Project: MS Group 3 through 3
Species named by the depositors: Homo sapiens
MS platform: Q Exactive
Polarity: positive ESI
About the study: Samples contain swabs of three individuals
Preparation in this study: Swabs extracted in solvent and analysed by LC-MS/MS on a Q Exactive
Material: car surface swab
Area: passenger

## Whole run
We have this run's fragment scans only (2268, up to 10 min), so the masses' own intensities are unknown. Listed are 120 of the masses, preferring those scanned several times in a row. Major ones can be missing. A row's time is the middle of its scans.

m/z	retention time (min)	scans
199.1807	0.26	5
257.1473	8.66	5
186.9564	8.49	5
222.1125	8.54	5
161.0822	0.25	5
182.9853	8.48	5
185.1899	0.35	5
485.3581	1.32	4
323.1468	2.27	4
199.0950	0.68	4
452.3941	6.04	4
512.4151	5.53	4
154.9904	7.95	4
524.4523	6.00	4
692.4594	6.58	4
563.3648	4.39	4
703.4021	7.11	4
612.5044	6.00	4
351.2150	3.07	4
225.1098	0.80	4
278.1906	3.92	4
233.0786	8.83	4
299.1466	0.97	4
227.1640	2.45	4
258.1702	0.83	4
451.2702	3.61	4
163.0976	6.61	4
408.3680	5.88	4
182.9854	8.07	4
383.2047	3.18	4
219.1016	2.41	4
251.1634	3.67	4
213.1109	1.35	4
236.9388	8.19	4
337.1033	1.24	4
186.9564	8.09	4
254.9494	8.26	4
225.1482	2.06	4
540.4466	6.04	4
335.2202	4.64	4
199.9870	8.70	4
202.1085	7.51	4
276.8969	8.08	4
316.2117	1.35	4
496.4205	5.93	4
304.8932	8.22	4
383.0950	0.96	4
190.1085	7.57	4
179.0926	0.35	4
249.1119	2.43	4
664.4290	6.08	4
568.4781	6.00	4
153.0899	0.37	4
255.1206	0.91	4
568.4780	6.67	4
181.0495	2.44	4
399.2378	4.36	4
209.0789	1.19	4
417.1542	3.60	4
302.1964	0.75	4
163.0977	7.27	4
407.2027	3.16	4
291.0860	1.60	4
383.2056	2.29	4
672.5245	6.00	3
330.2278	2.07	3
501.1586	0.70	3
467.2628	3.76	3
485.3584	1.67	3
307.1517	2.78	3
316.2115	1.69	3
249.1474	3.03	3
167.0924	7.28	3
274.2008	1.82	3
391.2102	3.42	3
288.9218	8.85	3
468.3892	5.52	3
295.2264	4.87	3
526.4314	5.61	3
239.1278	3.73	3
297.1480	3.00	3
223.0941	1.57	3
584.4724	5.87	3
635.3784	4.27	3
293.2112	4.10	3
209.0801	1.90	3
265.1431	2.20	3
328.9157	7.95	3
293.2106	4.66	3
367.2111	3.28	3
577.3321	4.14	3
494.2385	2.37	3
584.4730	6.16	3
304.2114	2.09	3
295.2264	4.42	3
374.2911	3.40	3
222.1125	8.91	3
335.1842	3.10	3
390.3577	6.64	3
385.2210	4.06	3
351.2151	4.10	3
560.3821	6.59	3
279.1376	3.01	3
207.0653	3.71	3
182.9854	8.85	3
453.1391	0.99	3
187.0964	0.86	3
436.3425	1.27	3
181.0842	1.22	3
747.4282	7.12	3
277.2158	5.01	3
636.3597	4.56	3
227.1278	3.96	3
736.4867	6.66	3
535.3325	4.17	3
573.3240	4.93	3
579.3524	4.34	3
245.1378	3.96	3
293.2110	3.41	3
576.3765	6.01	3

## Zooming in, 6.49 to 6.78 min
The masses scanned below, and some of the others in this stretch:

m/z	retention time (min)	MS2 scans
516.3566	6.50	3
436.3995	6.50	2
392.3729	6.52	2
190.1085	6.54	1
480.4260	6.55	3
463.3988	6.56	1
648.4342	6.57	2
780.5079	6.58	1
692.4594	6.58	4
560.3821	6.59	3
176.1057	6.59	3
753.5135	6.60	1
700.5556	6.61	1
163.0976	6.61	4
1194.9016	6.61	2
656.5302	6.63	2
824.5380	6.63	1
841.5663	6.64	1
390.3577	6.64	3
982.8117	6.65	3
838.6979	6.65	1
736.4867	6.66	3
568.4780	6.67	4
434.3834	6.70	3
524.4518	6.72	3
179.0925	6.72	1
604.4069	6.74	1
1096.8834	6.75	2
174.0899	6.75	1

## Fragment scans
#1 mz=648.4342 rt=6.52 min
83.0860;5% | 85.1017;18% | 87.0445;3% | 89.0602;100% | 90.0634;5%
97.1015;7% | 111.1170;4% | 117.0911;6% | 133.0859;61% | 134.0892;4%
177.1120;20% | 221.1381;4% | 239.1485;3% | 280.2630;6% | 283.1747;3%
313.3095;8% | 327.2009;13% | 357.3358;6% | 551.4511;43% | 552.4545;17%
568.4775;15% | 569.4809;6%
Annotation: [M+NH4]+ of C30H62O11S; a weak lead is CCCCCCCCCCCCCCCCOCCOCCOCCOCCOCCOCCOCCOS(=O)(=O)O or something close to it. (p = 0.50).
Peak formulas, by exact mass: 83.0860: C6H11+; 85.1017: C6H13+; 89.0602: C4H9O2+; 97.1015: C7H13+; 111.1170: C8H15+; 117.0911: C6H13O2+; 133.0859: C6H13O3+; 177.1120: C8H17O4+; 280.2630: C18H34NO+; 313.3095: C20H41O2+; 357.3358: C22H45O3+; 551.4511: C30H63O8+

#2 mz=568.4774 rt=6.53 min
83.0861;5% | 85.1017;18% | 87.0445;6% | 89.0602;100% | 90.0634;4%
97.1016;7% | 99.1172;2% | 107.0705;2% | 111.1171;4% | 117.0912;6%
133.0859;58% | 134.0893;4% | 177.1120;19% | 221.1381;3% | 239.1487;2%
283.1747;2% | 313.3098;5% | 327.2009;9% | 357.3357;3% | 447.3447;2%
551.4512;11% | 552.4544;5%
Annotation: [M+NH4]+ of C30H62O8; a weak lead is CCCCCCCCCCCCCCCCOCCOCCOCCOCCOCCOCCOCCO or something close to it. (p = 0.70). Likely class: Organooxygen compounds.
Peak formulas, by exact mass: 83.0861: C6H11+; 85.1017: C6H13+; 87.0445: C4H7O2+; 97.1016: C7H13+; 111.1171: C8H15+; 117.0912: C6H13O2+; 327.2009: C14H31O8+; 551.4512: C30H63O8+

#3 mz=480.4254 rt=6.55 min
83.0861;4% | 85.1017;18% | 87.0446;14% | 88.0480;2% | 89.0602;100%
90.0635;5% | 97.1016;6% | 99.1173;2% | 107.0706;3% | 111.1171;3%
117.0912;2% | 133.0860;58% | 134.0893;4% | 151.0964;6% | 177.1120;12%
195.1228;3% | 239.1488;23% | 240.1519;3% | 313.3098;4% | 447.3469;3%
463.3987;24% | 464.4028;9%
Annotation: Likely formula C26H54O6 ([M+NH4]+, ion C26H58NO6+). (p = 0.96).
Peak formulas, by exact mass: 83.0861: C6H11+; 85.1017: C6H13+; 87.0446: C4H7O2+; 97.1016: C7H13+; 151.0964: C6H15O4+; 239.1488: C10H23O6+; 463.3987: C26H55O6+
Ranked candidates for C26H54O6 [M+NH4]+: 2-[2-[2-[2-(2-hexadecoxyethoxy)ethoxy]ethoxy]ethoxy]ethanol, CCCCCCCCCCCCCCCCOCCOCCOCCOCCOCCO 48%; something else 52%

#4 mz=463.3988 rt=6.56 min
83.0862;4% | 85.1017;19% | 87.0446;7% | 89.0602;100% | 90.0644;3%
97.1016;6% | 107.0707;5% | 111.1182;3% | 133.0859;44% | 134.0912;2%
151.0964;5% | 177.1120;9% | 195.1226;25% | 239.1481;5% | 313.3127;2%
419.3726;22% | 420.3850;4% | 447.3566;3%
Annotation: Comes out with scan 3, and the two masses fit one molecule, C26H54O6, as [M+NH4]+ there and [M+H]+ here. The ion is then C26H55O6+.
Peak formulas, by exact mass: 83.0862: C6H11+; 85.1017: C6H13+; 87.0446: C4H7O2+; 97.1016: C7H13+; 107.0707: C4H11O3+; 151.0964: C6H15O4+; 195.1226: C8H19O5+; 239.1481: C10H23O6+; 419.3726: C24H51O5+
Ranked candidates for C26H54O6 [M+H]+: 2-[2-[2-[2-(2-hexadecoxyethoxy)ethoxy]ethoxy]ethoxy]ethanol, CCCCCCCCCCCCCCCCOCCOCCOCCOCCOCCO 49%; something else 51%

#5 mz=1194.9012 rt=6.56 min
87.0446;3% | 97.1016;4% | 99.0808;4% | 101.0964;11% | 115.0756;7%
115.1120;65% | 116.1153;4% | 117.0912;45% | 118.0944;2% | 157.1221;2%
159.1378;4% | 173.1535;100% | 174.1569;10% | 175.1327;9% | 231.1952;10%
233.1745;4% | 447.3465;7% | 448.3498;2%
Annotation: Low-mass fragments fit 115.1120 C7H15O+, 115.0756 C6H11O2+, 101.0964 C6H13O+. No formula scored well. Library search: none.

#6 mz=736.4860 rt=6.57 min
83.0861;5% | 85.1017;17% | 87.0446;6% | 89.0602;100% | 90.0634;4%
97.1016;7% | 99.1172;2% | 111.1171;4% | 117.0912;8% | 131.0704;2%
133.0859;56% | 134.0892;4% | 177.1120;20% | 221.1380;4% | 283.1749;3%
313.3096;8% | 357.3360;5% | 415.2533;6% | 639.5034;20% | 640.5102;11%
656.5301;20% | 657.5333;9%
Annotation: [M+NH4]+ of C34H70O13S; a weak lead is CCCCCCCCCCCCCCCCOCCOCCOCCOCCOCCOCCOCCOCCOCCOS(=O)(=O)O or something close to it. (p = 0.54).
Peak formulas, by exact mass: 83.0861: C6H11+; 85.1017: C6H13+; 87.0446: C4H7O2+; 89.0602: C4H9O2+; 97.1016: C7H13+; 111.1171: C8H15+; 117.0912: C6H13O2+; 133.0859: C6H13O3+; 177.1120: C8H17O4+; 221.1380: C10H21O5+; 313.3096: C20H41O2+; 357.3360: C22H45O3+; 415.2533: C18H39O10+; 639.5034: C34H71O10+

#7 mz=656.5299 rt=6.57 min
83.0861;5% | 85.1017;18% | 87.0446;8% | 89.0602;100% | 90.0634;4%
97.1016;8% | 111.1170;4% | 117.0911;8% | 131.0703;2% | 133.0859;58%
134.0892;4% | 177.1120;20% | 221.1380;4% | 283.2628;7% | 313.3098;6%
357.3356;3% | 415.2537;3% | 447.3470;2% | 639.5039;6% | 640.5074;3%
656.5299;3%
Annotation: Ion formula C34H74NO10+; adduct and structure open. (p = 1.00).
Peak formulas, by exact mass: 83.0861: C6H11+; 85.1017: C6H13+; 87.0446: C4H7O2+; 97.1016: C7H13+; 117.0911: C6H13O2+; 283.2628: C18H35O2+; 313.3098: C20H41O2+; 639.5039: C34H71O10+; 656.5299: C34H74NO10+ (precursor)

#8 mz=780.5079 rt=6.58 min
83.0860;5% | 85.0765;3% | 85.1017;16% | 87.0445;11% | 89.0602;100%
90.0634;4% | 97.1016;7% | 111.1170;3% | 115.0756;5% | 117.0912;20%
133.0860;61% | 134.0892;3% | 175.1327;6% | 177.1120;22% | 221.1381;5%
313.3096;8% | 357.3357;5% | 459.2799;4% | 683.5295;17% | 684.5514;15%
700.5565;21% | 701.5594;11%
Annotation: Best ion formula, uncertain: C36H78NO14S+. (p = 0.71).
Peak formulas, by exact mass: 83.0860: C6H11+; 85.1017: C6H13+; 87.0445: C4H7O2+; 89.0602: C4H9O2+; 97.1016: C7H13+; 115.0756: C6H11O2+; 117.0912: C6H13O2+; 133.0860: C6H13O3+; 175.1327: C9H19O3+; 177.1120: C8H17O4+; 221.1381: C10H21O5+; 313.3096: C20H41O2+; 357.3357: C22H45O3+; 683.5295: C36H75O11+
Ranked candidates for C36H74O14S [M+NH4]+: CCCCCCCCCCCCCCCCOCCOCCOCCOCCOCCOCCOCCOCCOCCOCCOS(=O)(=O)O 49%; something else 51%

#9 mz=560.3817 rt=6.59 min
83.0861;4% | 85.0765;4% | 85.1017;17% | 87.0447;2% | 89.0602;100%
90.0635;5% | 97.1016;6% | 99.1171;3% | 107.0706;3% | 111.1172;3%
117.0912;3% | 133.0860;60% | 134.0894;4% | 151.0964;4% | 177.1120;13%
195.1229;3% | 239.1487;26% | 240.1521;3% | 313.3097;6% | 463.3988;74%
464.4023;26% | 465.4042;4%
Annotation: [M+NH4]+ of C26H54O9S; a weak lead is CCCCCCCCCCCCCCCCOCCOCCOCCOCCOCCOS(=O)(=O)O or something close to it. (p = 0.55).
Peak formulas, by exact mass: 85.1017: C6H13+; 89.0602: C4H9O2+; 97.1016: C7H13+; 133.0860: C6H13O3+; 151.0964: C6H15O4+; 177.1120: C8H17O4+; 239.1487: C10H23O6+; 313.3097: C20H41O2+; 463.3988: C26H55O6+

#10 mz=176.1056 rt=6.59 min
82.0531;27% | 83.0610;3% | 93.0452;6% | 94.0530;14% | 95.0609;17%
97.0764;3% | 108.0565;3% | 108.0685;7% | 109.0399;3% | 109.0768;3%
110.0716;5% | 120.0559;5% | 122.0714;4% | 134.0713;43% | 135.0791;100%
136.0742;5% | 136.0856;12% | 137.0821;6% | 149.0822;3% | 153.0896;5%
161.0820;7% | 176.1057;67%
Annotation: Low-mass fragments fit 134.0713 C7H8N3+. No formula scored well. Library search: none.

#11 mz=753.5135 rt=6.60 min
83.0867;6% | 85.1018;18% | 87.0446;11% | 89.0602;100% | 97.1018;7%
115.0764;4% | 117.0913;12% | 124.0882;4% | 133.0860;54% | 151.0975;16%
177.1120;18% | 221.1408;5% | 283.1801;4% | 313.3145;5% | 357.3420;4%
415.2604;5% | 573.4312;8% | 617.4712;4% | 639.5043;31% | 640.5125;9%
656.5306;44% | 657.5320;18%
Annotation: Best ion formula, uncertain: C34H77N2O13S+. This ion alone may not settle the call. (p = 0.68).
Peak formulas, by exact mass: 85.1018: C6H13+; 87.0446: C4H7O2+; 89.0602: C4H9O2+; 97.1018: C7H13+; 117.0913: C6H13O2+; 133.0860: C6H13O3+; 151.0975: C6H15O4+; 177.1120: C8H17O4+; 573.4312: C31H61N2O5S+; 617.4712: C33H65N2O8+

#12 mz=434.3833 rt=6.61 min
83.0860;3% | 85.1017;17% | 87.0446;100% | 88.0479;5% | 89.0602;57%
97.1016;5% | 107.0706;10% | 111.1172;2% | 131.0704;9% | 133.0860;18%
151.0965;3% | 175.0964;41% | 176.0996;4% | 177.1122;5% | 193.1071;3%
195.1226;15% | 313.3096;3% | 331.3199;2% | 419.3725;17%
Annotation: Likely formula C24H48O5 ([M+NH4]+, ion C24H52NO5+). (p = 0.83).
Peak formulas, by exact mass: 85.1017: C6H13+; 87.0446: C4H7O2+; 97.1016: C7H13+; 107.0706: C4H11O3+; 131.0704: C6H11O3+; 175.0964: C8H15O4+; 195.1226: C8H19O5+
Ranked candidates for C24H48O5 [M+NH4]+: 2-[2-(2-hexadecoxyethoxy)ethoxy]ethyl acetate, CCCCCCCCCCCCCCCCOCCOCCOCCOC(C)=O 41%; something else 59%

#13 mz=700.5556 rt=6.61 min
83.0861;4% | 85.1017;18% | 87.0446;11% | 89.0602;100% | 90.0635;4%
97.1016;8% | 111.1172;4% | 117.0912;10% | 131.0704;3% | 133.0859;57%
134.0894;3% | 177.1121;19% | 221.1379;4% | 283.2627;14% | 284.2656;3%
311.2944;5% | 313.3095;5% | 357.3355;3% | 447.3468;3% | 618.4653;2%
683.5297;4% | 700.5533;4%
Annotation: [M+NH4]+ of C36H74O11; a weak lead is CCCCCCCCCCCCCCCCOCCOCCOCCOCCOCCOCCOCCOCCOCCOCCO or something close to it. (p = 0.50).
Peak formulas, by exact mass: 83.0861: C6H11+; 85.1017: C6H13+; 87.0446: C4H7O2+; 89.0602: C4H9O2+; 97.1016: C7H13+; 117.0912: C6H13O2+; 133.0859: C6H13O3+; 177.1121: C8H17O4+; 221.1379: C10H21O5+; 283.2627: C18H35O2+; 311.2944: C20H39O2+; 313.3095: C20H41O2+; 700.5533: C36H78NO11+ (precursor)

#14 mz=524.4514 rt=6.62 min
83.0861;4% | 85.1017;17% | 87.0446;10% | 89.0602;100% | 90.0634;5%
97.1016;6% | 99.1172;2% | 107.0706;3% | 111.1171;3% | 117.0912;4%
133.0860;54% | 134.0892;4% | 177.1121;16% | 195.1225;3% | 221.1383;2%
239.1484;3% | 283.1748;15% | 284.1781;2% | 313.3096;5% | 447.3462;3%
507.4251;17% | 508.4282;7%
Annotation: [M+NH4]+ of C28H58O7; a weak lead is CCCCCCCCCCCCCCCCOCCOCCOCCOCCOCCOCCO or something close to it. (p = 0.57). Likely class: Organooxygen compounds.
Peak formulas, by exact mass: 83.0861: C6H11+; 85.1017: C6H13+; 87.0446: C4H7O2+; 97.1016: C7H13+; 283.1748: C12H27O7+; 507.4251: C28H59O7+

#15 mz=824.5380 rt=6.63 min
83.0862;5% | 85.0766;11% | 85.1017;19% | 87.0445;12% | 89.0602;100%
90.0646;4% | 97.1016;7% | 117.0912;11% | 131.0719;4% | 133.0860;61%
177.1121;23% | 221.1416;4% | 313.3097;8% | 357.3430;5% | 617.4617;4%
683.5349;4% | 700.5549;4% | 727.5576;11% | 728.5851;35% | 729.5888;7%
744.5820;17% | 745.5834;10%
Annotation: Likely formula C38H78O15S ([M+NH4]+, ion C38H82NO15S+). (p = 0.72).
Peak formulas, by exact mass: 83.0862: C6H11+; 85.1017: C6H13+; 87.0445: C4H7O2+; 89.0602: C4H9O2+; 97.1016: C7H13+; 117.0912: C6H13O2+; 133.0860: C6H13O3+; 177.1121: C8H17O4+; 313.3097: C20H41O2+; 683.5349: C36H75O11+; 727.5576: C38H79O12+
Ranked candidates for C38H78O15S [M+NH4]+: CCCCCCCCCCCCCCCCOCCOCCOCCOCCOCCOCCOCCOCCOCCOCCOCCOS(=O)(=O)O (in silico) 16%; something else 84%

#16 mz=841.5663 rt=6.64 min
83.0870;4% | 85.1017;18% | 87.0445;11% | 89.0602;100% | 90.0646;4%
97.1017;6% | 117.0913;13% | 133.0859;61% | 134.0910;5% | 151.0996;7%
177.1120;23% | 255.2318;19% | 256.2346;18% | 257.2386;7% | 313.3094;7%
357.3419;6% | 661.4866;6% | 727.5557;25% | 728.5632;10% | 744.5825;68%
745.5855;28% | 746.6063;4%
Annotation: Best ion formula, uncertain: C38H85N2O15S+. This ion alone may not settle the call. (p = 0.73).
Peak formulas, by exact mass: 85.1017: C6H13+; 87.0445: C4H7O2+; 89.0602: C4H9O2+; 97.1017: C7H13+; 117.0913: C6H13O2+; 133.0859: C6H13O3+; 177.1120: C8H17O4+; 255.2318: C16H31O2+; 313.3094: C20H41O2+

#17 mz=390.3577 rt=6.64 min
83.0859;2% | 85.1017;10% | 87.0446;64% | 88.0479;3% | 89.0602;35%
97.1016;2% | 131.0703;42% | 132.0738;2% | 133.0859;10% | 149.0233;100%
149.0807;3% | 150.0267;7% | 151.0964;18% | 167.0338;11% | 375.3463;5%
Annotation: Best ion formula, uncertain: C22H48NO4+. (p = 0.51).
Peak formulas, by exact mass: 85.1017: C6H13+; 87.0446: C4H7O2+; 131.0703: C6H11O3+; 151.0964: C6H15O4+

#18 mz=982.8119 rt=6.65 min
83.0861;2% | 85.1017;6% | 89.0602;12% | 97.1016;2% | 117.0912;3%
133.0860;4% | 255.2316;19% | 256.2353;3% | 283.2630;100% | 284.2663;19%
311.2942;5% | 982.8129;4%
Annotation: Low-mass fragments fit 89.0602 C4H9O2+, 85.1017 C6H13+. No formula scored well. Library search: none.

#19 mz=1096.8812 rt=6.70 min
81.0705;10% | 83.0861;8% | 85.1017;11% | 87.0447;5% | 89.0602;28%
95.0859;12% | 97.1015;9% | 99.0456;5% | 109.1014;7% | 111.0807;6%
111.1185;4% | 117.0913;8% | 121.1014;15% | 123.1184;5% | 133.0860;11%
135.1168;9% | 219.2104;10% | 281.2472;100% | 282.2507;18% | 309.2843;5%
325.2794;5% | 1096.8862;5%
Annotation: Low-mass fragments fit 135.1168 C10H15+, 121.1014 C9H13+, 117.0913 C6H13O2+, 111.0807 C7H11O+, 109.1014 C8H13+, 97.1015 C7H13+, 95.0859 C7H11+, 89.0602 C4H9O2+, 85.1017 C6H13+, 83.0861 C6H11+, 81.0705 C6H9+. Commonly read as 89.0602 (polyethylene glycol unit), though other structures fit. No formula scored well. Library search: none.

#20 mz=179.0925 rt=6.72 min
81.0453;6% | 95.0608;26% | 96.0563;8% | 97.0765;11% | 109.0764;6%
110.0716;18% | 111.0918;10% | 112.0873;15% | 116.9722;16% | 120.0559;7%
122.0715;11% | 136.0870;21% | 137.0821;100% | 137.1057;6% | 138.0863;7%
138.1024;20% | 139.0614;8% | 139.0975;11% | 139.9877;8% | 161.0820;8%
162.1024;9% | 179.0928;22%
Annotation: Likely formula C8H10N4O ([M+H]+, ion C8H11N4O+). (p = 0.83).
Peak formulas, by exact mass: 81.0453: C4H5N2+; 95.0608: C5H7N2+; 96.0563: C4H6N3+; 97.0765: C5H9N2+; 109.0764: C6H9N2+; 110.0716: C5H8N3+; 111.0918: C6H11N2+; 112.0873: C5H10N3+; 120.0559: C6H6N3+; 122.0715: C6H8N3+; 136.0870: C7H10N3+; 137.0821: C6H9N4+; 139.0614: C5H7N4O+; 161.0820: C8H9N4+; 179.0928: C8H11N4O+ (precursor)

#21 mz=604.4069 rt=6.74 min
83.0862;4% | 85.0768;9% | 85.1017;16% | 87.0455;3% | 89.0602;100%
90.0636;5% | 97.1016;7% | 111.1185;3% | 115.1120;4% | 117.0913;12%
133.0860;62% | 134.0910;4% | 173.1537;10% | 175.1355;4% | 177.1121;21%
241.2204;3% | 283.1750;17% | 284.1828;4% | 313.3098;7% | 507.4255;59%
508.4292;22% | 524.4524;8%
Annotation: [M+NH4]+ of C28H58O10S; a weak lead is CCCCCCCCCCCCCCCCOCCOCCOCCOCCOCCOCCOS(=O)(=O)O or something close to it. (p = 0.68).
Peak formulas, by exact mass: 83.0862: C6H11+; 85.1017: C6H13+; 89.0602: C4H9O2+; 97.1016: C7H13+; 115.1120: C7H15O+; 117.0913: C6H13O2+; 133.0860: C6H13O3+; 173.1537: C10H21O2+; 177.1121: C8H17O4+; 283.1750: C12H27O7+; 313.3098: C20H41O2+; 507.4255: C28H59O7+

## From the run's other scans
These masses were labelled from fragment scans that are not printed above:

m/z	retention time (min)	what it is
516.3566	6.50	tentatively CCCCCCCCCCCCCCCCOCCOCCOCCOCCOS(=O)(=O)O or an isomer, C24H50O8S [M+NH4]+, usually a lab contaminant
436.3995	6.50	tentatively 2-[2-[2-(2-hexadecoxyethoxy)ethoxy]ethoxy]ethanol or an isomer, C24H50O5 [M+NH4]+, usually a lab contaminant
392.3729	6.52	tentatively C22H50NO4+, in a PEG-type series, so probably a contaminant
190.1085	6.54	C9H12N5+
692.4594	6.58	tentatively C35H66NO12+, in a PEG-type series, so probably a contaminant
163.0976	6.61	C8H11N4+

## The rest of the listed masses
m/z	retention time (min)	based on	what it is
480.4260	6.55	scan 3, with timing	probably [M+NH4]+ of the molecule that gives 463.3988 (C26H54O6)
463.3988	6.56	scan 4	probably C26H54O6 [M+H]+
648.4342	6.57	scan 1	tentatively CCCCCCCCCCCCCCCCOCCOCCOCCOCCOCCOCCOCCOS(=O)(=O)O or an isomer, C30H62O11S [M+NH4]+, usually a lab contaminant
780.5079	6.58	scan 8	tentatively C36H78NO14S+
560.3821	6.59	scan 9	tentatively CCCCCCCCCCCCCCCCOCCOCCOCCOCCOCCOS(=O)(=O)O or an isomer, C26H54O9S [M+NH4]+, usually a lab contaminant
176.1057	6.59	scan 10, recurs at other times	unknown (perhaps background, or a peak's tail)
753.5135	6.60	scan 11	tentatively C34H77N2O13S+
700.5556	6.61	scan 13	tentatively CCCCCCCCCCCCCCCCOCCOCCOCCOCCOCCOCCOCCOCCOCCOCCO or an isomer, C36H74O11 [M+NH4]+, usually a lab contaminant
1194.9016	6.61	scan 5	unknown
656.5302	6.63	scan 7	C34H74NO10+
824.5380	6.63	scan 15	probably C38H78O15S [M+NH4]+
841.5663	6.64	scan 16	tentatively C38H85N2O15S+
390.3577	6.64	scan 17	tentatively C22H48NO4+
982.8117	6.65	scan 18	unknown
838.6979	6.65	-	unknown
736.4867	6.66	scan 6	tentatively CCCCCCCCCCCCCCCCOCCOCCOCCOCCOCCOCCOCCOCCOCCOS(=O)(=O)O or an isomer, C34H70O13S [M+NH4]+, usually a lab contaminant
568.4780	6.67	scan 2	tentatively CCCCCCCCCCCCCCCCOCCOCCOCCOCCOCCOCCOCCO or an isomer, C30H62O8 [M+NH4]+, usually a lab contaminant
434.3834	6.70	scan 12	probably C24H48O5 [M+NH4]+
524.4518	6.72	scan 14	tentatively CCCCCCCCCCCCCCCCOCCOCCOCCOCCOCCOCCO or an isomer, C28H58O7 [M+NH4]+, usually a lab contaminant
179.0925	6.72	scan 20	probably C8H10N4O [M+H]+
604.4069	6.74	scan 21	tentatively CCCCCCCCCCCCCCCCOCCOCCOCCOCCOCCOCCOS(=O)(=O)O or an isomer, C28H58O10S [M+NH4]+, usually a lab contaminant
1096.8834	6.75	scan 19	unknown
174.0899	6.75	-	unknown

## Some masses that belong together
- At 6.56 min, 2 masses probably come from one molecule, C26H54O6: 463.3988 [M+H]+ and 480.4260 [M+NH4]+.